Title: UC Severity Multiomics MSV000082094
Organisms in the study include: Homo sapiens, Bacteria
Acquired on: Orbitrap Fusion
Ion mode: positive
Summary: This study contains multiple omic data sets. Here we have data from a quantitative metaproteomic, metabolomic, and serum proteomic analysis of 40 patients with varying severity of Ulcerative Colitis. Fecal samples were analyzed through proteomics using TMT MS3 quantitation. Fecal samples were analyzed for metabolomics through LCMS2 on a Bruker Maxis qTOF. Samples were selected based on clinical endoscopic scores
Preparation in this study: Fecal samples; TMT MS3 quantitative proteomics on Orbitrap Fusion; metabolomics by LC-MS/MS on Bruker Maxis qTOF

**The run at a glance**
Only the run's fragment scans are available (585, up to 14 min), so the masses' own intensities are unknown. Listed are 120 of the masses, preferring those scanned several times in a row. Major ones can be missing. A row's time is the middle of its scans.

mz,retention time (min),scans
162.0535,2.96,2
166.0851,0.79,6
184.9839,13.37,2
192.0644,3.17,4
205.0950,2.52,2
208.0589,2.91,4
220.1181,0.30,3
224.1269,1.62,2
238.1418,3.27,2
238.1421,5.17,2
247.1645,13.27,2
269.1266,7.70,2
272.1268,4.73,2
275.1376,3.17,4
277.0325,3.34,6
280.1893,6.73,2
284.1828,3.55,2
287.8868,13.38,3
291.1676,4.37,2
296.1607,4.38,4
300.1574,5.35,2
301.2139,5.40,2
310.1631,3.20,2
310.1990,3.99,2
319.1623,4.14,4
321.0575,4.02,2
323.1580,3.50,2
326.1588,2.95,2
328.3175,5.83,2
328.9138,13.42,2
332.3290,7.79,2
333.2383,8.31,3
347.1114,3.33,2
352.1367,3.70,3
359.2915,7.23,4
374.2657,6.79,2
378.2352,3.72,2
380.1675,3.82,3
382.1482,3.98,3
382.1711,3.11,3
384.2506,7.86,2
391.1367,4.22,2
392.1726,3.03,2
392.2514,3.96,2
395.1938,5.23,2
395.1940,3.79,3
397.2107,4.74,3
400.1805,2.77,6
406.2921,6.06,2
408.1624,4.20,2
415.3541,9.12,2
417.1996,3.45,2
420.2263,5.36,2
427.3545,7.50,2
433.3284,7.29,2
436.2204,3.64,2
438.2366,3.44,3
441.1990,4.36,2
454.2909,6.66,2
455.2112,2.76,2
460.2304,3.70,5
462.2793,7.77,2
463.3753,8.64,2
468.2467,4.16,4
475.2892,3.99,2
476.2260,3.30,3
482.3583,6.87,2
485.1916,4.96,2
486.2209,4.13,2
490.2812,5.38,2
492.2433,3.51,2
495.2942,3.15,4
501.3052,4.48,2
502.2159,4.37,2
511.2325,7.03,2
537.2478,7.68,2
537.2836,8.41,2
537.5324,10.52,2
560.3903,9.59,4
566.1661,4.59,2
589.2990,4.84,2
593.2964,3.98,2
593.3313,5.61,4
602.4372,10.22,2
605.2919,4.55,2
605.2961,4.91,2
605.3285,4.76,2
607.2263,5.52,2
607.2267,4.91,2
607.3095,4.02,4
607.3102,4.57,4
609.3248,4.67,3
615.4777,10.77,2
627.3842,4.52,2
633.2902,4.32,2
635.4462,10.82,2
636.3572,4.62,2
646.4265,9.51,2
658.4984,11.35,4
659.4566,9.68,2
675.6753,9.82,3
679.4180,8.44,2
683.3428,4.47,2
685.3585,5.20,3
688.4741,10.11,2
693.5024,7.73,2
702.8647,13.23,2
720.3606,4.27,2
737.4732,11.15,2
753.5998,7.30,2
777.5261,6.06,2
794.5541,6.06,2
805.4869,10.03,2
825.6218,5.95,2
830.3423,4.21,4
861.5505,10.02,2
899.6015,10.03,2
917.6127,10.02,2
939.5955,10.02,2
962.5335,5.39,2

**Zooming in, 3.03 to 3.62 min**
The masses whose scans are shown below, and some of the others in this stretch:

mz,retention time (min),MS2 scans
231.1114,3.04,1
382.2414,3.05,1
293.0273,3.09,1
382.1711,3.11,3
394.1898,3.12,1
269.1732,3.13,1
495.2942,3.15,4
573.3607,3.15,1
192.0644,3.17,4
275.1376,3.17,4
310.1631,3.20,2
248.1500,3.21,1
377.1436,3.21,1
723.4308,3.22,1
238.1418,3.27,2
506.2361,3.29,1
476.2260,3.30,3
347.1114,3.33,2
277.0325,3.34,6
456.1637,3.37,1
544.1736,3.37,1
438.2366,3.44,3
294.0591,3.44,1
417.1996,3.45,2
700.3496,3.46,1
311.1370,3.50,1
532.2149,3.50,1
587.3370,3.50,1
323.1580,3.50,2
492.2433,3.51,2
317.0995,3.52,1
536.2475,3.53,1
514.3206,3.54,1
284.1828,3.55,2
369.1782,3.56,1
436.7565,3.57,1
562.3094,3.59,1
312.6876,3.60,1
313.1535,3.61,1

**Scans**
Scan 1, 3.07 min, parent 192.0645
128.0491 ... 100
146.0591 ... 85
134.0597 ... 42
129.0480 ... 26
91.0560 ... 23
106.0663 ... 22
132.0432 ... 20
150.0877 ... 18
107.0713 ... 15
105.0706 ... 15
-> [M+H]+ of C10H9NO3; best candidate, uncertain: (2-oxo-2,3-dihydro-1H-indol-3-yl)acetic acid, O=C(O)CC1C(O)=Nc2ccccc21. The call may need more than this one scan.
Structure candidates for C10H9NO3 [M+H]+, most likely first: (2-oxo-2,3-dihydro-1H-indol-3-yl)acetic acid, O=C(O)CC1C(O)=Nc2ccccc21 0.51 | none of these 0.49
Peaks: 107.0713 C7H9N+• | 128.0491 C9H6N+ loss of CH2O2 + H2O | 132.0432 C8H6NO+ loss of C2H4O2 | 134.0597 C8H8NO+ loss of C2H2O2 | 146.0591 C9H8NO+ loss of CH2O2

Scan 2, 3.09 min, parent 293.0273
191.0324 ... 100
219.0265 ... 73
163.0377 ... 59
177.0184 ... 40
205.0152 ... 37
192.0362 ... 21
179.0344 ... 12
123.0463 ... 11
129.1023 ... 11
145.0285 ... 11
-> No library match. No confident formula. Neutral losses: C2H2O3 to 219.0265.

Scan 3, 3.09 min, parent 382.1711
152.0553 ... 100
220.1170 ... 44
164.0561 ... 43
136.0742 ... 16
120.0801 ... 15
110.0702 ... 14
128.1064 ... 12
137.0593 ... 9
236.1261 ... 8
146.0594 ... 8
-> C16H24N5O6+; most likely C16H23N5O6 as [M+H]+. No structure assigned. A better scan would help confirm this.
Peaks: 110.0702 C5H8N3+ | 120.0801 C8H10N+ | 128.1064 C7H14NO+ | 136.0742 C8H10NO+ | 137.0593 C8H9O2+ | 146.0594 C9H8NO+ | 164.0561 C6H6N5O+ | 236.1261 C13H18NO3+ loss of C3H6N4O3

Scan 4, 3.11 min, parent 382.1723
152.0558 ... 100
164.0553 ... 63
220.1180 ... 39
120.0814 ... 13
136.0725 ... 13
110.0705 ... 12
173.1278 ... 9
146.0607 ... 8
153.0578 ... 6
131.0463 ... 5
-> C16H24N5O6+; most likely C16H23N5O6 as [M+H]+. No structure assigned.
Peaks: 110.0705 C5H8N3+ | 152.0558 C5H6N5O+ | 173.1278 C8H17N2O2+ | 220.1180 C10H14N5O+ loss of C6H10O5

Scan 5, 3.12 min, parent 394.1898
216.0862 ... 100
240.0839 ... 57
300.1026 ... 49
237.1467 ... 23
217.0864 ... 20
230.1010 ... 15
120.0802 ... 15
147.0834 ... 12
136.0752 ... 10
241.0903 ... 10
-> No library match. No confident formula. Fragments with one fitting formula: 120.0802 C8H10N+.

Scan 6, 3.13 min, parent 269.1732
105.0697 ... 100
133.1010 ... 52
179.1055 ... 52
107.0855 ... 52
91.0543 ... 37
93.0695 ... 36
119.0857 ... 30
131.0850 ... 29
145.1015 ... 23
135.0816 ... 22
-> Ion formula C15H25O4+; adduct and structure open.
Peaks: 91.0543 C7H7+ loss of C8H18O4 | 93.0695 C7H9+ loss of C8H16O4 | 105.0697 C8H9+ loss of C7H16O4 | 107.0855 C8H11+ loss of C7H14O4 | 119.0857 C9H11+ loss of C6H14O4 | 131.0850 C10H11+ | 133.1010 C10H13+ loss of C5H12O4 | 145.1015 C11H13+ | 179.1055 C11H15O2+ loss of C4H10O2

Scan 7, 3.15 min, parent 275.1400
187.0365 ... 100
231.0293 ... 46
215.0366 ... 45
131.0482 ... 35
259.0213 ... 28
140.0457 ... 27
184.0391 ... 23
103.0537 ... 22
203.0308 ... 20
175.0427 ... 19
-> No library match. No confident formula. Fragments with one fitting formula: 103.0537 C8H7+.

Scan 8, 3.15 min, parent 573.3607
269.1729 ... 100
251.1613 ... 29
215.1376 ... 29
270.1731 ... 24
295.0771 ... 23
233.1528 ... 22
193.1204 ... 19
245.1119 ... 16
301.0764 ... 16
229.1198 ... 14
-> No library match. No confident formula.

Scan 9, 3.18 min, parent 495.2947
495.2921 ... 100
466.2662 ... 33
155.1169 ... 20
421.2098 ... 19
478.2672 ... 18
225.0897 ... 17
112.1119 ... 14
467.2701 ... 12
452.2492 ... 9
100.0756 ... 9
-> C28H39N4O4+; most likely C28H38N4O4 as [M+H]+. No structure assigned. Likely class: Macrolactams.
Structure candidates for C28H38N4O4 [M+H]+, most likely first: O=C1CC2NCCCNCCCCN(CCCN1)C(=O)CCc1ccc(O)c(c1)Oc1ccc2cc1 (in silico) 0.17 | none of these 0.83
Peaks: 100.0756 C5H10NO+ | 112.1119 C7H14N+ | 155.1169 C8H15N2O+ | 225.0897 C15H13O2+ | 421.2098 C25H29N2O4+ loss of C3H10N2 | 452.2492 C26H34N3O4+ loss of C2H5N | 466.2662 C27H36N3O4+ loss of CH3N | 478.2672 C28H36N3O4+ loss of NH3 | 495.2921 C28H39N4O4+ (precursor)

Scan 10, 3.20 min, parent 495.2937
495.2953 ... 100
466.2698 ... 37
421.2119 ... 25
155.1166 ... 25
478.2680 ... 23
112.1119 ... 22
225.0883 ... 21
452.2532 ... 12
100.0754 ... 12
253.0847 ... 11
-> C28H39N4O4+; most likely C28H38N4O4 as [M+H]+. No structure assigned. Likely class: Macrolactams.
Structure candidates for C28H38N4O4 [M+H]+, most likely first: O=C1CC2NCCCNCCCCN(CCCN1)C(=O)CCc1ccc(O)c(c1)Oc1ccc2cc1 (in silico) 0.17 | none of these 0.83
Peaks: 100.0754 C5H10NO+ | 112.1119 C7H14N+ | 155.1166 C8H15N2O+ | 253.0847 C16H13O3+ | 421.2119 C25H29N2O4+ loss of C3H10N2 | 452.2532 C26H34N3O4+ loss of C2H5N | 466.2698 C27H36N3O4+ loss of CH3N | 478.2680 C28H36N3O4+ loss of NH3 | 495.2953 C28H39N4O4+ (precursor)

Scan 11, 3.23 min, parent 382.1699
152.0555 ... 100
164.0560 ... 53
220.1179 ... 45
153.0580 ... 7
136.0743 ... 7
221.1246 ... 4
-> C16H24N5O6+; most likely C16H23N5O6 as [M+H]+. No structure assigned.
Peaks: 136.0743 C8H10NO+ | 164.0560 C6H6N5O+ | 220.1179 C10H14N5O+ loss of C6H10O5

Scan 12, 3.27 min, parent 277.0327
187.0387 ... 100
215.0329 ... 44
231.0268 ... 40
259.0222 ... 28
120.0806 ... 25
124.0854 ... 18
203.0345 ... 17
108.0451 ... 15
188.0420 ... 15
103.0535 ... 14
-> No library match. No confident formula. Neutral losses: H2O to 259.0222, CH2O2 to 231.0268. Fragments with one fitting formula: 103.0535 C8H7+.

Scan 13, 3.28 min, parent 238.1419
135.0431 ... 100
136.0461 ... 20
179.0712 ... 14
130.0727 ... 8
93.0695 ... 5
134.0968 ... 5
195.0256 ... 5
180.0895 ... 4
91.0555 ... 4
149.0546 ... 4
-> Ion formula probably C13H20NO3+. The call may need more than this one scan.
Peaks: 93.0695 C7H9+ loss of C6H11NO3 | 134.0968 C9H12N+ loss of C4H8O3 | 135.0431 C8H7O2+ loss of C5H13NO

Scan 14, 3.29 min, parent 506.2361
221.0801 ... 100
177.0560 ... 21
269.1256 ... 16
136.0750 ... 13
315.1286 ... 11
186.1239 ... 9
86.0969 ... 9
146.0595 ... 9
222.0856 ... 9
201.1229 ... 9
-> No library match. No confident formula. Fragments with one fitting formula: 86.0969 C5H12N+.

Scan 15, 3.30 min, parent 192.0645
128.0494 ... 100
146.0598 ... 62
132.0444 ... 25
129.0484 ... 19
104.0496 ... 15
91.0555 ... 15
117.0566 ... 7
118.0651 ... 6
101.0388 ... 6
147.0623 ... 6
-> Level 2: (2-oxo-2,3-dihydro-1H-indol-3-yl)acetic acid | C10H9NO3 | [M+H]+ | O=C1Nc2ccccc2C1CC(=O)O Could also be 2-oxo-1,2,3,4-tetrahydroquinoline-4-carboxylic acid (O=C1CC(C(=O)O)c2ccccc2N1).
Peaks: 101.0388 C8H5+ loss of C2H5NO3 | 104.0496 C7H6N+ loss of C3H4O3 | 118.0651 C8H8N+ loss of C2H2O3 | 128.0494 C9H6N+ loss of CH2O2 + H2O | 132.0444 C8H6NO+ loss of C2H4O2 | 146.0598 C9H8NO+ loss of CH2O2

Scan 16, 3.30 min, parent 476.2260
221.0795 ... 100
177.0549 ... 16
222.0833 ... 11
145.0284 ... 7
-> Ion formula probably C25H34NO8+.
Peaks: 145.0284 C9H5O2+ | 177.0549 C10H9O3+ | 221.0795 C12H13O4+

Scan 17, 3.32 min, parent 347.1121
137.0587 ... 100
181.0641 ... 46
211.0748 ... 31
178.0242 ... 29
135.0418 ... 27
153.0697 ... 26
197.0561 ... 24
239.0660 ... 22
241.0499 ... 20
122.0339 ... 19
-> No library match. No confident formula. Fragments with one fitting formula: 122.0339 C5H4N3O+.

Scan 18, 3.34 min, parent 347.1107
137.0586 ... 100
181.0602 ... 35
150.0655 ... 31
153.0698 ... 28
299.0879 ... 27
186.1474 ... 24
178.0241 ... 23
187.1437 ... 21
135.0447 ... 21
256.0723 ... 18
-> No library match. No confident formula.

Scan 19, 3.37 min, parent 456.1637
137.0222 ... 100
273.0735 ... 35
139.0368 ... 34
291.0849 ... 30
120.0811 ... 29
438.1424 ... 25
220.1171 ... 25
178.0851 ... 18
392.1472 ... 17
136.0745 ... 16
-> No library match. No confident formula. Neutral losses: CH2O2 + H2O to 392.1472. Fragments with one fitting formula: 120.0811 C8H10N+. Possible markers: 120.0811 (phenylalanine immonium).

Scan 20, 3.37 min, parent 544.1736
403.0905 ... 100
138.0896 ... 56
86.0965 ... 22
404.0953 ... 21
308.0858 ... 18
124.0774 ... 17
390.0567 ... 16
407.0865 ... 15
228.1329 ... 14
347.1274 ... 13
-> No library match. No confident formula. Fragments with one fitting formula: 86.0965 C5H12N+. Possible markers: 86.0965 (leucine or isoleucine immonium).

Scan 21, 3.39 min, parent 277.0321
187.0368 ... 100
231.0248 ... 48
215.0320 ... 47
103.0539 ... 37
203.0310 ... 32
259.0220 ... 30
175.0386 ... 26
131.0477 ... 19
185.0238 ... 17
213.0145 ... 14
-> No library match. No confident formula. Neutral losses: H2O to 259.0220. Fragments with one fitting formula: 103.0539 C8H7+.

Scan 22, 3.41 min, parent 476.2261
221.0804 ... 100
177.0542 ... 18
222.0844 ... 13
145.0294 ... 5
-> Ion formula probably C25H34NO8+.
Peaks: 177.0542 C10H9O3+ | 221.0804 C12H13O4+

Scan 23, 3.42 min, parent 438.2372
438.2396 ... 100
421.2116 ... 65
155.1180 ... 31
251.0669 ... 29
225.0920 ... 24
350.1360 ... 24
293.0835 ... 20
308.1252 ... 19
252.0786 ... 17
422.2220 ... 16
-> C25H32N3O4+; most likely C25H31N3O4 as [M+H]+. No structure assigned.
Peaks: 155.1180 C8H15N2O+ | 251.0669 C14H9N3O2+• | 308.1252 C19H18NO3+ loss of C6H14N2O | 350.1360 C21H20NO4+ loss of C4H12N2 | 421.2116 C25H29N2O4+ loss of NH3 | 438.2396 C25H32N3O4+ (precursor)

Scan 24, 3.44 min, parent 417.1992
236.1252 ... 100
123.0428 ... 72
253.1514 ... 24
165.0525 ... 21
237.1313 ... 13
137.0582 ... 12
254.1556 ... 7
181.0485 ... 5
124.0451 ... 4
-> C22H29N2O6+; most likely C22H28N2O6 as [M+H]+. No structure assigned.
Structure candidates for C22H28N2O6 [M+H]+, most likely first: O=C(CCc1ccc(O)c(O)c1)NCCCCNC(=O)CCc1ccc(O)c(O)c1 (in silico) 0.21 | O=C(CCc1ccc(O)cc1O)NCCCCNC(=O)CCc1ccc(O)cc1O 0.04 | none of these 0.75
Peaks: 123.0428 C7H7O2+ | 137.0582 C8H9O2+ | 181.0485 C9H9O4+ | 236.1252 C13H18NO3+ loss of C9H11NO3

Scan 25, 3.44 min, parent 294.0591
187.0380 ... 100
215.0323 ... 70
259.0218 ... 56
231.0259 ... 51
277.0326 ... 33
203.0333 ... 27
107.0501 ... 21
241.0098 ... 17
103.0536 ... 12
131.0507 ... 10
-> C13H12NO7+; most likely C13H8O7 as [M+NH4]+. No structure assigned.
Peaks: 103.0536 C8H7+ loss of C5H5NO7 | 187.0380 C11H7O3+ loss of C2H5NO4 | 203.0333 C11H7O4+ loss of C2H5NO3 | 215.0323 C12H7O4+ loss of CH5NO3 | 259.0218 C13H7O6+ loss of H2O + NH3 | 277.0326 C13H9O7+ loss of NH3

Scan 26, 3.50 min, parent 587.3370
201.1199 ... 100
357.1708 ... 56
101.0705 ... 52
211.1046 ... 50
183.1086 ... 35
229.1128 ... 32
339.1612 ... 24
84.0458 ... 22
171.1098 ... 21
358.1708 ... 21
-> Ion formula probably C26H47N6O9+.
Peaks: 101.0705 C4H9N2O+ | 183.1086 C4H15N4O4+ | 229.1128 C5H17N4O6+ | 357.1708 C10H25N6O8+ | 358.1708 C14H24N5O6+

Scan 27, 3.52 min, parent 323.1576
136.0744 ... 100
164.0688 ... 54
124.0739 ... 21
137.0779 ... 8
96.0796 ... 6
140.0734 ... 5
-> Ion formula C16H23N2O5+; adduct and structure open.
Peaks: 96.0796 C6H10N+ | 136.0744 C8H10NO+ loss of C8H13NO4 | 164.0688 C9H10NO2+ loss of C7H13NO3

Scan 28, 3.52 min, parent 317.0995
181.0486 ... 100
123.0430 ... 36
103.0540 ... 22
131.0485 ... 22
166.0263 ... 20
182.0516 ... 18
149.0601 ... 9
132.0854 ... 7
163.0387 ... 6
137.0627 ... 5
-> C17H17O6+; most likely C17H16O6 as [M+H]+. No structure assigned.
Peaks: 103.0540 C8H7+ | 123.0430 C7H7O2+ loss of C10H10O4 | 131.0485 C9H7O+ loss of C8H10O5 | 163.0387 C9H7O3+ loss of C8H10O3 | 166.0263 C8H6O4+• | 181.0486 C9H9O4+ loss of C8H8O2

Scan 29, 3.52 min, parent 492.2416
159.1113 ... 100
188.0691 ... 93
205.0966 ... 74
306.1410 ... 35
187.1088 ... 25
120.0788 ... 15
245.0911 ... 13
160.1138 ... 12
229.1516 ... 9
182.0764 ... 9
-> C23H34N5O7+; most likely C23H33N5O7 as [M+H]+. No structure assigned.
Structure candidates for C23H33N5O7 [M+H]+, most likely first: CC(C)C(NC(=O)C(N)CO)C(=O)NC(C(=O)NC(Cc1c[nH]c2ccccc12)C(=O)O)C(C)O (in silico) 0.21 | none of these 0.79
Peaks: 159.1113 C7H15N2O2+ | 182.0764 C4H12N3O5+ | 187.1088 C11H13N3+• | 188.0691 C11H10NO2+ | 205.0966 C11H13N2O2+ | 245.0911 C13H13N2O3+

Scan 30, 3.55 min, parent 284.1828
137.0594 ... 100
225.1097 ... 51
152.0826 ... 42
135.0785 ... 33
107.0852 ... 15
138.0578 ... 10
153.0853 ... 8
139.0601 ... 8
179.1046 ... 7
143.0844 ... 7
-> Ion formula C15H26NO4+; adduct and structure open.
Peaks: 107.0852 C8H11+ loss of C7H15NO4 | 137.0594 C8H9O2+ loss of C7H17NO2 | 143.0844 C11H11+ | 152.0826 C9H12O2+• | 179.1046 C11H15O2+ loss of C4H11NO2 | 225.1097 C12H17O4+ loss of C3H9N

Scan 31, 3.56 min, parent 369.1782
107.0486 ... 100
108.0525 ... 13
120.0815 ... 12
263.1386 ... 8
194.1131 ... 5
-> C21H25N2O4+; most likely C21H24N2O4 as [M+H]+. No structure assigned.
Peaks: 107.0486 C7H7O+ | 263.1386 C14H19N2O3+ loss of C7H6O

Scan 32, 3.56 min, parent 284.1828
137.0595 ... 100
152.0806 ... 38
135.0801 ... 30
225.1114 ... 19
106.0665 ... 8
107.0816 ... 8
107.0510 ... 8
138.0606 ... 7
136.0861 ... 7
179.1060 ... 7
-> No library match. No confident formula.

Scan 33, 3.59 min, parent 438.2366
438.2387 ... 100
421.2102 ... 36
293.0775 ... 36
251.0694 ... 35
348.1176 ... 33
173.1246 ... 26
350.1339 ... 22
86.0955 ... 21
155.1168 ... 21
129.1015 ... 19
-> [M+H]+ of C25H31N3O4; best candidate, uncertain: Lunarine, O=C1CCC23C=CC(=O)NCCCCNCCCNC(=O)C=Cc4ccc(c2c4)OC3C1.
Structure candidates for C25H31N3O4 [M+H]+, most likely first: Lunarine, O=C1CCC23C=CC(=O)NCCCCNCCCNC(=O)C=Cc4ccc(c2c4)OC3C1 0.53 | O=C1CCC23C=CC(=O)NCCCNCCCCNC(=O)C=Cc4ccc(c2c4)OC3C1 0.04 | none of these 0.43
Peaks: 86.0955 C5H12N+ | 129.1015 C6H13N2O+ | 155.1168 C8H15N2O+ | 251.0694 C16H11O3+ loss of C9H21N3O | 421.2102 C25H29N2O4+ loss of NH3 | 438.2387 C25H32N3O4+ (precursor)

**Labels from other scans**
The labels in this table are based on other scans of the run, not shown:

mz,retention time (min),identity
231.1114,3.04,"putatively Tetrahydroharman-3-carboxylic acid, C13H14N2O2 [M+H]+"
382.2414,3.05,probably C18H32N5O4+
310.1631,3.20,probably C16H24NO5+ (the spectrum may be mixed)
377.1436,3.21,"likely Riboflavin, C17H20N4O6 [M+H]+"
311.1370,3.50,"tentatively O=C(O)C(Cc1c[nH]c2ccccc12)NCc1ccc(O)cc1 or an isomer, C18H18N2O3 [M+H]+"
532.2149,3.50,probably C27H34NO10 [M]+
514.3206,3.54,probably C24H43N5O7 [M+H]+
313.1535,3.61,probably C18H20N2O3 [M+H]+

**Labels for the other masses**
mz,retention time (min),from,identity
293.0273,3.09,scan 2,unassigned
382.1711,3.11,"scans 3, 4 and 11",probably C16H23N5O6 [M+H]+
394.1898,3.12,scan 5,unassigned
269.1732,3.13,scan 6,C15H25O4+
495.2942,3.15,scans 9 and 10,probably C28H38N4O4 [M+H]+
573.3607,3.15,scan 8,unassigned
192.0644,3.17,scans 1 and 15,"putatively (2-oxo-2,3-dihydro-1H-indol-3-yl)acetic acid or an isomer, C10H9NO3 [M+H]+"
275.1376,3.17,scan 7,unassigned
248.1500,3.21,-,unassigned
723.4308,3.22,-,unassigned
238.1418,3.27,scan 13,tentatively C13H20NO3+
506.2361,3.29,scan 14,unassigned
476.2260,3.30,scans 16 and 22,tentatively C25H34NO8+
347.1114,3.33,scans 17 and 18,unassigned
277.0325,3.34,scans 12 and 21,unassigned
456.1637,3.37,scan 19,unassigned
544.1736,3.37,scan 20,unassigned
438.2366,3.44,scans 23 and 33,"tentatively Lunarine, C25H31N3O4 [M+H]+"
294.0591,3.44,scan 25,probably C13H8O7 [M+NH4]+
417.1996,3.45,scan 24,probably C22H28N2O6 [M+H]+
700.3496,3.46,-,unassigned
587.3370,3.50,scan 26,tentatively C26H47N6O9+
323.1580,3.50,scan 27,C16H23N2O5+
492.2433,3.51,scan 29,probably C23H33N5O7 [M+H]+
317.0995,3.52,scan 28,probably C17H16O6 [M+H]+
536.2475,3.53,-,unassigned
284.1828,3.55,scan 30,C15H26NO4+
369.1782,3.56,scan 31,probably C21H24N2O4 [M+H]+
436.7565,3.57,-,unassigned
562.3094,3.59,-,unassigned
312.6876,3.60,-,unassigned